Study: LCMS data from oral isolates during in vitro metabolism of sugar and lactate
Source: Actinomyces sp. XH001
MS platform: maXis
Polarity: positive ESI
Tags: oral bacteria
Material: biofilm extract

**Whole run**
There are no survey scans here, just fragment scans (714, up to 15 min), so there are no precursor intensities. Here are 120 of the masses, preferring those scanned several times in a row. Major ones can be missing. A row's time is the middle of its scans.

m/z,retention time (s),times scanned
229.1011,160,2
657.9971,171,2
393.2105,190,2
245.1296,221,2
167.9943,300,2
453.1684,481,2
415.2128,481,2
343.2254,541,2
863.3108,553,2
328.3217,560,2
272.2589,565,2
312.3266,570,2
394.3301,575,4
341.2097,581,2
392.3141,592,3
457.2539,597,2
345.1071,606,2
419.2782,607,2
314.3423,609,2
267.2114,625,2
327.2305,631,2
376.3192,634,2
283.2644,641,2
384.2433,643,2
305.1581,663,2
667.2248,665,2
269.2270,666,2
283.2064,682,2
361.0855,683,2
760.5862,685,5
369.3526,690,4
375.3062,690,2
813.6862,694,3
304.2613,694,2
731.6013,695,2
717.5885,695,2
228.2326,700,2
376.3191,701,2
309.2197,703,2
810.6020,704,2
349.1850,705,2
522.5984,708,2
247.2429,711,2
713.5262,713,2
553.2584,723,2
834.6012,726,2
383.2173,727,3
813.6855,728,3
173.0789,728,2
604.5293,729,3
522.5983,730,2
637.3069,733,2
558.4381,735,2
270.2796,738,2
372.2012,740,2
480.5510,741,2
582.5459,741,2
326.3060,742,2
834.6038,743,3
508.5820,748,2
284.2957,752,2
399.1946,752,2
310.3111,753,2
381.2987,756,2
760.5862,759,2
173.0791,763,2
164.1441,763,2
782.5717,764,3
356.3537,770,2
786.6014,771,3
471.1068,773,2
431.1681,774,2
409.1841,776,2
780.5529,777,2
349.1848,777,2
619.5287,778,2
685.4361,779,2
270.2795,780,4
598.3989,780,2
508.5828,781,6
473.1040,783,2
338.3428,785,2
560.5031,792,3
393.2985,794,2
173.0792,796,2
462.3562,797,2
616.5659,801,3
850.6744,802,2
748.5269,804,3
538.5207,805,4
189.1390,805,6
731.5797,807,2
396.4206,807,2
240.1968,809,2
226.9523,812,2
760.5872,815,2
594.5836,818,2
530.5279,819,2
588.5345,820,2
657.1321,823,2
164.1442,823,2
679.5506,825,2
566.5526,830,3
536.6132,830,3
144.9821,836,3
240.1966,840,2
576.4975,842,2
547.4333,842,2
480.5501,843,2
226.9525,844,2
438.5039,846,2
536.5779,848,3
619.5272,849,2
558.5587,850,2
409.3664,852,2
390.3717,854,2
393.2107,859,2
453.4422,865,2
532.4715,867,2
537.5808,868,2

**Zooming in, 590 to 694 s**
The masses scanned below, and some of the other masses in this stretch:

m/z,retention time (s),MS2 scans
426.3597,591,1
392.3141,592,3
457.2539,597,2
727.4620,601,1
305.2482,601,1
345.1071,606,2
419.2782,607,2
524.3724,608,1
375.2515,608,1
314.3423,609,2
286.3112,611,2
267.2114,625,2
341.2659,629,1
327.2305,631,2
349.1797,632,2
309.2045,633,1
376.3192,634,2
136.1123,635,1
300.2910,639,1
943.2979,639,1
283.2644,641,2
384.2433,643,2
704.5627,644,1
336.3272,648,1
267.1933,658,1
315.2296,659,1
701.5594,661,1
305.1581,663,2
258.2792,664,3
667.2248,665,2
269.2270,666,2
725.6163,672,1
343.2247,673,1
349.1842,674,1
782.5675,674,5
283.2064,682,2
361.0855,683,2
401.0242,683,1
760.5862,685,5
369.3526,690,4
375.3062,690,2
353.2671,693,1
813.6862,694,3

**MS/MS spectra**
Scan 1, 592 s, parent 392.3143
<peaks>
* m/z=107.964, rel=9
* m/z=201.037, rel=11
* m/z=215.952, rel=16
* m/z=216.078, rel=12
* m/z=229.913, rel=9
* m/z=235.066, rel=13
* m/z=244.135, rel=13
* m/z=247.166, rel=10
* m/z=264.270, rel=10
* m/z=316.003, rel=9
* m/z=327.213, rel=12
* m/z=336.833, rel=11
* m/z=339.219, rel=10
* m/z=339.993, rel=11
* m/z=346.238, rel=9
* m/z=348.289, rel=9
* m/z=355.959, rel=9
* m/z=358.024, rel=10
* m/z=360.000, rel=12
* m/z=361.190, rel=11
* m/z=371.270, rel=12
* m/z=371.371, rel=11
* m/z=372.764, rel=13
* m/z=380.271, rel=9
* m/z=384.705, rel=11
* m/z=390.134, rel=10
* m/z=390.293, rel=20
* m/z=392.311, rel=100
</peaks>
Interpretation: Ion formula probably C22H43NNaO3+. Much of the strong signal is not assigned to this ion.

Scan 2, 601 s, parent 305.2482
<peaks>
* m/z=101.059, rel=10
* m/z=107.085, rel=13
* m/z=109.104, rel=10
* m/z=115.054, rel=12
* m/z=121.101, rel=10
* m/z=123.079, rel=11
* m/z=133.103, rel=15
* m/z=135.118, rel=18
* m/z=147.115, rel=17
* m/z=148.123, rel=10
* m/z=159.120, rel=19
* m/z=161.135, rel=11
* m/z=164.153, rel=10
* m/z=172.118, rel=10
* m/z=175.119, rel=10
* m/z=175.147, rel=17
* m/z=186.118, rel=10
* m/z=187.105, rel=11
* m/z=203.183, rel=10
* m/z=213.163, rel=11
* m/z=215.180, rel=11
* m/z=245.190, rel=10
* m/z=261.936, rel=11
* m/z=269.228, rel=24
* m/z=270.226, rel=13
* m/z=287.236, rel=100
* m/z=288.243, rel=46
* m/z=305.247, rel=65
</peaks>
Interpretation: Ion formula C20H33O2+; adduct and structure open.
Candidates for C20H32O2 [M+H]+, with the chance of each:
  mestanolone, CC12CCC(=O)CC1CCC1C2CCC2(C)C1CCC2(C)O, p=0.09
  Drostanolone, CC1CC2(C)C(CCC3C4CCC(O)C4(C)CCC32)CC1=O, p=0.04
  none of these, p=0.87
Assigned peaks:
  305.247: precursor
  287.236: C20H31O+ (loss of H2O)
  269.228: C20H29+ (loss of 2 H2O)
  245.190: C17H25O+ (loss of C3H8O)
  215.180: C16H23+ (loss of C4H10O2)
  175.147: C13H19+
  147.115: C11H15+
  135.118: C10H15+
  123.079: C8H11O+
  121.101: C9H13+
  115.054: C9H7+
  107.085: C8H11+
  101.059: C5H9O2+

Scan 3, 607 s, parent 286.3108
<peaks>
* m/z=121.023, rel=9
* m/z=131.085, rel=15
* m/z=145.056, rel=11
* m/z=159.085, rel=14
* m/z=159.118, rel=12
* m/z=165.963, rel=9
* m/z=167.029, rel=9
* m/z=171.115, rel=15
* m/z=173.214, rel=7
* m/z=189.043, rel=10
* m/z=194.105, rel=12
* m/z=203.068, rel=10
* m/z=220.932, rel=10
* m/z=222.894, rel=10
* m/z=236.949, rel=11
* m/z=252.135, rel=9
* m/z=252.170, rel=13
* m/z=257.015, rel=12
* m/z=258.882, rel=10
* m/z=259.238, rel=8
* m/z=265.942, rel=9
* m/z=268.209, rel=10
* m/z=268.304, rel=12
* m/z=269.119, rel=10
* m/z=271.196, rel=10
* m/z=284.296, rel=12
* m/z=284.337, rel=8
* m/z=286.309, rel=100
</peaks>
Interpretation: Ion formula probably C18H40NO+. This scan alone may not settle the call.

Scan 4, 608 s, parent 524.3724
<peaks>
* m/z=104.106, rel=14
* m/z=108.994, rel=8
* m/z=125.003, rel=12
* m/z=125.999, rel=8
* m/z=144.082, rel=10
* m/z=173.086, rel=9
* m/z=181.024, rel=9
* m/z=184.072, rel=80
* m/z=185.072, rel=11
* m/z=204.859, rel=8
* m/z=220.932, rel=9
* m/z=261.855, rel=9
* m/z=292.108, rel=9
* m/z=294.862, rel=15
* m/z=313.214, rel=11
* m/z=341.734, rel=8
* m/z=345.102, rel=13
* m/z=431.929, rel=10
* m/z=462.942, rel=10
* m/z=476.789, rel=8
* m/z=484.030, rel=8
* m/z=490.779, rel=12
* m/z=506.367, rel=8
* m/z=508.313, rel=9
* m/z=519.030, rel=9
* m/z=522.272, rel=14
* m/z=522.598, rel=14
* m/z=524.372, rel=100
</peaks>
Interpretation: lysophosphatidylcholine; LPC 18:0; C26H54NO7P; [M+H]+. The spectrum gives chain length, not branching or attachment site.
Assigned peaks:
  524.372: precursor
  313.214: C14H34O5P+
  184.072: C5H15NO4P+
  181.024: C5H10O5P+
  144.082: C10H10N+
  104.106: C5H14NO+

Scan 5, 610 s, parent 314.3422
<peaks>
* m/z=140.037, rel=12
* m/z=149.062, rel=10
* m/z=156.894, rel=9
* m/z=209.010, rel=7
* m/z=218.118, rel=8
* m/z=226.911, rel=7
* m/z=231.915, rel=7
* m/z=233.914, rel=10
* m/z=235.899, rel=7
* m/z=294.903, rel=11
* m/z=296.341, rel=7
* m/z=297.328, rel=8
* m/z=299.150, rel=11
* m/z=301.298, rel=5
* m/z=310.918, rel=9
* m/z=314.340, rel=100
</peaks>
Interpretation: Ion formula probably C20H44NO+. This scan alone may not settle the call.

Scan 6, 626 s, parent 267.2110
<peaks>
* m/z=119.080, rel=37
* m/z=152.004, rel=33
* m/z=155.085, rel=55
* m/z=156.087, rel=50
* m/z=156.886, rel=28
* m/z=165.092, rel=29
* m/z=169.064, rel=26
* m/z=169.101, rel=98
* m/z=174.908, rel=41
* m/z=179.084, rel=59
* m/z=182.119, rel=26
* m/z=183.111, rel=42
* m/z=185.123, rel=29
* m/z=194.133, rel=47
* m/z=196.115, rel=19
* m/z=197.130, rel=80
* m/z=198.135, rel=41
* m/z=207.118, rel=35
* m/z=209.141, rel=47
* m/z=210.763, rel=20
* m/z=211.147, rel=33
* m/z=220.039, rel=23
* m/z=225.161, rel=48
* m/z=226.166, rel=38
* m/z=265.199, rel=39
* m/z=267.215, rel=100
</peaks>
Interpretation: Losses from the precursor: C3H6 to 225.161, C4H8 to 211.147. Formula: undetermined. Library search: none.

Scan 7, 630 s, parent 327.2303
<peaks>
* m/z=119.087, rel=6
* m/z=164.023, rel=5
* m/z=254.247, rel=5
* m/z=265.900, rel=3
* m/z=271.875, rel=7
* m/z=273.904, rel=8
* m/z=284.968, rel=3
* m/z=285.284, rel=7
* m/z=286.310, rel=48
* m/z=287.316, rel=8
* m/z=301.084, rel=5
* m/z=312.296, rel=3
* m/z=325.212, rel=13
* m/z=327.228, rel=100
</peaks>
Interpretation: Ion formula C20H32NaO2+; adduct and structure open. This ion alone may not settle the call.

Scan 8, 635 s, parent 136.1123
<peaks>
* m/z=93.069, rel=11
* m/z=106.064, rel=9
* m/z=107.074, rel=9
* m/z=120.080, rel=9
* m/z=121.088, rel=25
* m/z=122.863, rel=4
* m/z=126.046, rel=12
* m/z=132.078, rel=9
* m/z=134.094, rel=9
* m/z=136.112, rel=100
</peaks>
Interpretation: Ion formula C9H14N+; adduct and structure open.
Assigned peaks:
  136.112: precursor
  120.080: C8H10N+ (loss of CH4)
  106.064: C7H8N+ (loss of C2H6)
  93.069: C7H9+ (loss of C2H5N)

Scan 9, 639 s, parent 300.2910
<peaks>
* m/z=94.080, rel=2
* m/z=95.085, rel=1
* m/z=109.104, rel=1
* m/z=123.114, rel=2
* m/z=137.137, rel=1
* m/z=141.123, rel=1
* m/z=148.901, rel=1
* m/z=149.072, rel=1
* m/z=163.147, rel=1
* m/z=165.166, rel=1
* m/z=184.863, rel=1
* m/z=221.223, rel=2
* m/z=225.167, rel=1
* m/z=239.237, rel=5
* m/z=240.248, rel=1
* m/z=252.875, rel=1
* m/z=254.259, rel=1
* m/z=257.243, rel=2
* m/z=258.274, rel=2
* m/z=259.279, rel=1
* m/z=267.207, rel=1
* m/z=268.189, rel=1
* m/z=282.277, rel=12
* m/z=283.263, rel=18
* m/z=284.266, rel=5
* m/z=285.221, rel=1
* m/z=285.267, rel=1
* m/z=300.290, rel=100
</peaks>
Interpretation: Tentatively Palmitoylethanolamide, CCCCCCCCCCCCCCCC(=O)NCCO or a related isomer (C18H37NO2, [M+H]+).
Assigned peaks:
  300.290: precursor
  283.263: C18H35O2+ (loss of NH3)
  282.277: C18H36NO+ (loss of H2O)
  239.237: C16H31O+ (loss of C2H7NO)
  163.147: C12H19+
  95.085: C7H11+

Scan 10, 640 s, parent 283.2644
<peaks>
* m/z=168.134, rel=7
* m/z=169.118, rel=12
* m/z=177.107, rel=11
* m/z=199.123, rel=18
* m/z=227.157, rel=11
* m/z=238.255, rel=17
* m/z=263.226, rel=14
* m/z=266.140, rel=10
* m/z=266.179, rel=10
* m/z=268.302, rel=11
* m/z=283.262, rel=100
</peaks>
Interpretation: Elutes with scan 9, and the two masses fit one molecule, C18H37NO2, as [M+H]+ there and [M+H-NH3]+ here. That would make the ion C18H35O2+.

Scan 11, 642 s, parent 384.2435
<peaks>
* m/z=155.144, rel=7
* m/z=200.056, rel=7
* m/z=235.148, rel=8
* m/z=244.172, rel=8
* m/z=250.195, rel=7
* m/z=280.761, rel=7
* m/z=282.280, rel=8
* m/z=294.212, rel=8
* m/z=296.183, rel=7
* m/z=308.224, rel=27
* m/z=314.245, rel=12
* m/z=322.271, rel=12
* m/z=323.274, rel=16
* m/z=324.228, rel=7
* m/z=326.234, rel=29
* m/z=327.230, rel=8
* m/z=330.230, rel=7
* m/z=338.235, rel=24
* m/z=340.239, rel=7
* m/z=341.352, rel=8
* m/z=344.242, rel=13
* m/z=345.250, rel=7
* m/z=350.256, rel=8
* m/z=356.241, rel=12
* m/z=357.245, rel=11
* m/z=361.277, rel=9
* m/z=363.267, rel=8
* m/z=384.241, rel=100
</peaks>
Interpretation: Losses from the precursor: H2S to 350.256, CH2O2 to 338.235. Formula: undetermined. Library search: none.

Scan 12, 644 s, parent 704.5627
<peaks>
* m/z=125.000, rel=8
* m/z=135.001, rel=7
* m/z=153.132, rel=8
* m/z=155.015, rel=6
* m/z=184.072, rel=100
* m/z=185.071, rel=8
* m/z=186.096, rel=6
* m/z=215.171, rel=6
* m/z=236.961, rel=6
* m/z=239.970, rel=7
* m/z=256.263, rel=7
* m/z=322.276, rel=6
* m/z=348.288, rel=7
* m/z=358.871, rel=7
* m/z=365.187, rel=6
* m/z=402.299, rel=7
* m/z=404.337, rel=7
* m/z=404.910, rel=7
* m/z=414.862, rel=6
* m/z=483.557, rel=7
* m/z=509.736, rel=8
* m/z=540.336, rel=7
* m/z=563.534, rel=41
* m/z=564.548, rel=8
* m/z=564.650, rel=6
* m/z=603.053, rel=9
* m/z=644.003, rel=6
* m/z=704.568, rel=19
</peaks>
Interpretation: [M+H]+ of PC O-31:1, C39H78NO7P (rule-based lipid annotation).
Assigned peaks:
  348.288: C22H38NO2+
  322.276: C20H36NO2+
  256.263: C16H34NO+
  184.072: C5H15NO4P+
  125.000: C2H6O4P+

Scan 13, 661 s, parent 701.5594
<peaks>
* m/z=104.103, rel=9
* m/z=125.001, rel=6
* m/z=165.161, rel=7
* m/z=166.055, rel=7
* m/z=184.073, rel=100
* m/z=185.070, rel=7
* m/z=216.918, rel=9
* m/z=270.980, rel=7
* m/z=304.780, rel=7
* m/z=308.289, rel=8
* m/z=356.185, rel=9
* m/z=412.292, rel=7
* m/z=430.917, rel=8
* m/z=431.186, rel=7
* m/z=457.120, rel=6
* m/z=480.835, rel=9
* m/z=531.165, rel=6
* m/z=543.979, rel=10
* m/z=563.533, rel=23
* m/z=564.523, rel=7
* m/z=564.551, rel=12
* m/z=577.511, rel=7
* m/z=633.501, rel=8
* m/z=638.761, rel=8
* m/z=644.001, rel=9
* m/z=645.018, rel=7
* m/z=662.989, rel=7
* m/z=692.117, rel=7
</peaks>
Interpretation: [M+H]+ of SM 34:2;O2, C39H77N2O6P (rule-based lipid annotation).
Assigned peaks:
  165.161: C12H21+
  125.001: C2H6O4P+

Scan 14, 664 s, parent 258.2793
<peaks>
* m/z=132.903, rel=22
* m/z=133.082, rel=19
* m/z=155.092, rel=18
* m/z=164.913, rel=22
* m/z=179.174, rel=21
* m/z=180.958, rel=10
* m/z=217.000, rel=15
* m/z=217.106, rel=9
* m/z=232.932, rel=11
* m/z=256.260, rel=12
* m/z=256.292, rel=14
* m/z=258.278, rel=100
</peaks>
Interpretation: Ion formula probably C16H36NO+. This scan alone may not settle the call. Much of the strong signal is not assigned to this ion.

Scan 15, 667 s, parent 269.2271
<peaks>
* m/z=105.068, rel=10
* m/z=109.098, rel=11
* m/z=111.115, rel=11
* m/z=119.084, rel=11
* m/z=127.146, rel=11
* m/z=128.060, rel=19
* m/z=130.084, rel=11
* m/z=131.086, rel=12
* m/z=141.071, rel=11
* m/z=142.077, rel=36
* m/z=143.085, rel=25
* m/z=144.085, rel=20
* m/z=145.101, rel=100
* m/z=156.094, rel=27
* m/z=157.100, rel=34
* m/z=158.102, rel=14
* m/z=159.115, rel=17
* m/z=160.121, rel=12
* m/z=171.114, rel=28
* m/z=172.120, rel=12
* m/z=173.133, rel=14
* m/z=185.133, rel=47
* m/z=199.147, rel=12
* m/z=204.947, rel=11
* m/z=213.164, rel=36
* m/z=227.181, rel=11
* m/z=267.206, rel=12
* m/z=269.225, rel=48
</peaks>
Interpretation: Ion formula C20H29+; adduct and structure open.
Assigned peaks:
  269.225: precursor
  227.181: C17H23+ (loss of C3H6)
  213.164: C16H21+ (loss of C4H8)
  199.147: C15H19+ (loss of C5H10)
  185.133: C14H17+ (loss of C6H12)
  173.133: C13H17+ (loss of C7H12)
  159.115: C12H15+
  157.100: C12H13+
  145.101: C11H13+
  143.085: C11H11+
  131.086: C10H11+
  119.084: C9H11+
  111.115: C8H15+
  105.068: C8H9+

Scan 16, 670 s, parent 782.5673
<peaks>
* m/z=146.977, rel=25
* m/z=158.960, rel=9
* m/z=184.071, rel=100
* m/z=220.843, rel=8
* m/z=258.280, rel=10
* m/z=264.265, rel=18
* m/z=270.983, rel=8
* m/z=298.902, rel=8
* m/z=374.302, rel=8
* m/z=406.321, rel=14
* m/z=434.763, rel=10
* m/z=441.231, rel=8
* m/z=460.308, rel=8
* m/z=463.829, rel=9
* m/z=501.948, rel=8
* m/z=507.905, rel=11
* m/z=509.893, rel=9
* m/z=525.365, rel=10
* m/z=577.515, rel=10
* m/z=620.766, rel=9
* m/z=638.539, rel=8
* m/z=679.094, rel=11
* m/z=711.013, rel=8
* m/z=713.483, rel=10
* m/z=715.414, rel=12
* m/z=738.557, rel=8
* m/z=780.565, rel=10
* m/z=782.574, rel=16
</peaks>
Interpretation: Tentatively the lipid PC 36:4 (C44H80NO8P, [M+H]+).
Assigned peaks:
  782.574: precursor
  460.308: C27H42NO5+
  374.302: C24H40NO2+
  264.265: C18H34N+
  258.280: C16H36NO+
  184.071: C5H15NO4P+

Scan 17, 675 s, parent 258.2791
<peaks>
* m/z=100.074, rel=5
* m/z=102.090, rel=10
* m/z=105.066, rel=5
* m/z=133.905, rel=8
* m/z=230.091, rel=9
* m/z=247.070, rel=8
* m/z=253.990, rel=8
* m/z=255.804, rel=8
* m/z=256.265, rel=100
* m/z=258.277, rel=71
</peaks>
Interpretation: Ion formula probably C16H36NO+. This scan alone may not settle the call.

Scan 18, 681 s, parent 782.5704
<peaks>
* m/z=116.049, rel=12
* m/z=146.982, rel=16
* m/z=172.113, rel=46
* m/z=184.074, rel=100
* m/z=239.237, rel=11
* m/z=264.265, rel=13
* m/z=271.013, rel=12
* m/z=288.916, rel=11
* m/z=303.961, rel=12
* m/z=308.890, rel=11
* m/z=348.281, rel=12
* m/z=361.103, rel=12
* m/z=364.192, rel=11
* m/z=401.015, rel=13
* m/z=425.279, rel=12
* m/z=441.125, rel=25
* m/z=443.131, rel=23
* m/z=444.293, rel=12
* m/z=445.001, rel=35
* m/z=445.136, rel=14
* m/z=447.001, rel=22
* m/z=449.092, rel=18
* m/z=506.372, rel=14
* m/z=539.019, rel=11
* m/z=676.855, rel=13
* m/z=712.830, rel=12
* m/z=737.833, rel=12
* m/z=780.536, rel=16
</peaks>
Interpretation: Ion formula probably C42H82NNaO8P+. This ion alone may not settle the call.

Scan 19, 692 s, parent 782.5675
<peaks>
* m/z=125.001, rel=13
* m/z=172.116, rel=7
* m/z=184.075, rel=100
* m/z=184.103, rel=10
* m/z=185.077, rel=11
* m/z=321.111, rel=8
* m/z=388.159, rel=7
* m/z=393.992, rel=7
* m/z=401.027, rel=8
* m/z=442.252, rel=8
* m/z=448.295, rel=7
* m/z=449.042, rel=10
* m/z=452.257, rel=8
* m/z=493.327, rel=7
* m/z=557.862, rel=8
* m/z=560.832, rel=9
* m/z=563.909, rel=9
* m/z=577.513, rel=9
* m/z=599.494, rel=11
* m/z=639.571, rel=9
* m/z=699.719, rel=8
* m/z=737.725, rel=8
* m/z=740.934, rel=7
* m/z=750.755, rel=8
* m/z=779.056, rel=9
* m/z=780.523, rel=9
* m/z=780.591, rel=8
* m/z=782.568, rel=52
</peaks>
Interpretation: Ion formula C42H82NNaO8P+; adduct and structure open. This ion alone may not settle the call.
Assigned peaks:
  782.568: precursor
  639.571: C41H76NaO3+
  448.295: C24H44NNaO3P+

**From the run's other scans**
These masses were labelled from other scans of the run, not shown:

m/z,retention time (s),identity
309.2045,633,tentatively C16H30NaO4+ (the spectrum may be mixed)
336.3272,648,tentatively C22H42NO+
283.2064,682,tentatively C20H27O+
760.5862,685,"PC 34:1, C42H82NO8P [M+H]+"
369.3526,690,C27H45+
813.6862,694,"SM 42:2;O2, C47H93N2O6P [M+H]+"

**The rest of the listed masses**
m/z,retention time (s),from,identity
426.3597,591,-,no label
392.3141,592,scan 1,tentatively C22H43NNaO3+ (the spectrum may be mixed)
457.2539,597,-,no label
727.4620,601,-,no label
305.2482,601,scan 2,C20H33O2+
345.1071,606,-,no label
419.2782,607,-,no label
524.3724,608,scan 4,"LPC 18:0, C26H54NO7P [M+H]+"
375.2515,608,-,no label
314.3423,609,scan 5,tentatively C20H44NO+
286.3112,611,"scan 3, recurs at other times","tentatively C18H40NO+ (perhaps background, or a peak's tail)"
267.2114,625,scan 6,no label
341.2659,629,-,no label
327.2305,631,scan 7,probably C20H32NaO2+
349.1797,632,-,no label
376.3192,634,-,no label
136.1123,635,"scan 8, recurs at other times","C9H14N+ (perhaps background, or a peak's tail)"
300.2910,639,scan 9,"tentatively Palmitoylethanolamide or an isomer, C18H37NO2 [M+H]+"
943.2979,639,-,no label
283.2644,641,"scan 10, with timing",probably [M+H-NH3]+ of the molecule that gives 300.2910 (tentatively Palmitoylethanolamide or an isomer)
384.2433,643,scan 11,no label
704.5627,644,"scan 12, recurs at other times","PC O-31:1, C39H78NO7P [M+H]+ (perhaps background, or a peak's tail)"
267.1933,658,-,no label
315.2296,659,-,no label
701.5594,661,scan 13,"SM 34:2;O2, C39H77N2O6P [M+H]+"
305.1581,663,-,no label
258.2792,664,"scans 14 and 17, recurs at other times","tentatively C16H36NO+ (the spectrum may be mixed) (perhaps background, or a peak's tail)"
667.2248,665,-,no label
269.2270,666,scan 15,C20H29+
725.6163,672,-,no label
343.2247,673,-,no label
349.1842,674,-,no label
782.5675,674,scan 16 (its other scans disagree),"tentatively PC 36:4, C44H80NO8P [M+H]+"
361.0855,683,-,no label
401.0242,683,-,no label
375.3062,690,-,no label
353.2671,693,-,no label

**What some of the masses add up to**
- At 639 s, 2 masses probably come from one molecule, tentatively Palmitoylethanolamide or an isomer (C18H37NO2): 300.2910 [M+H]+ and 283.2644 [M+H-NH3]+.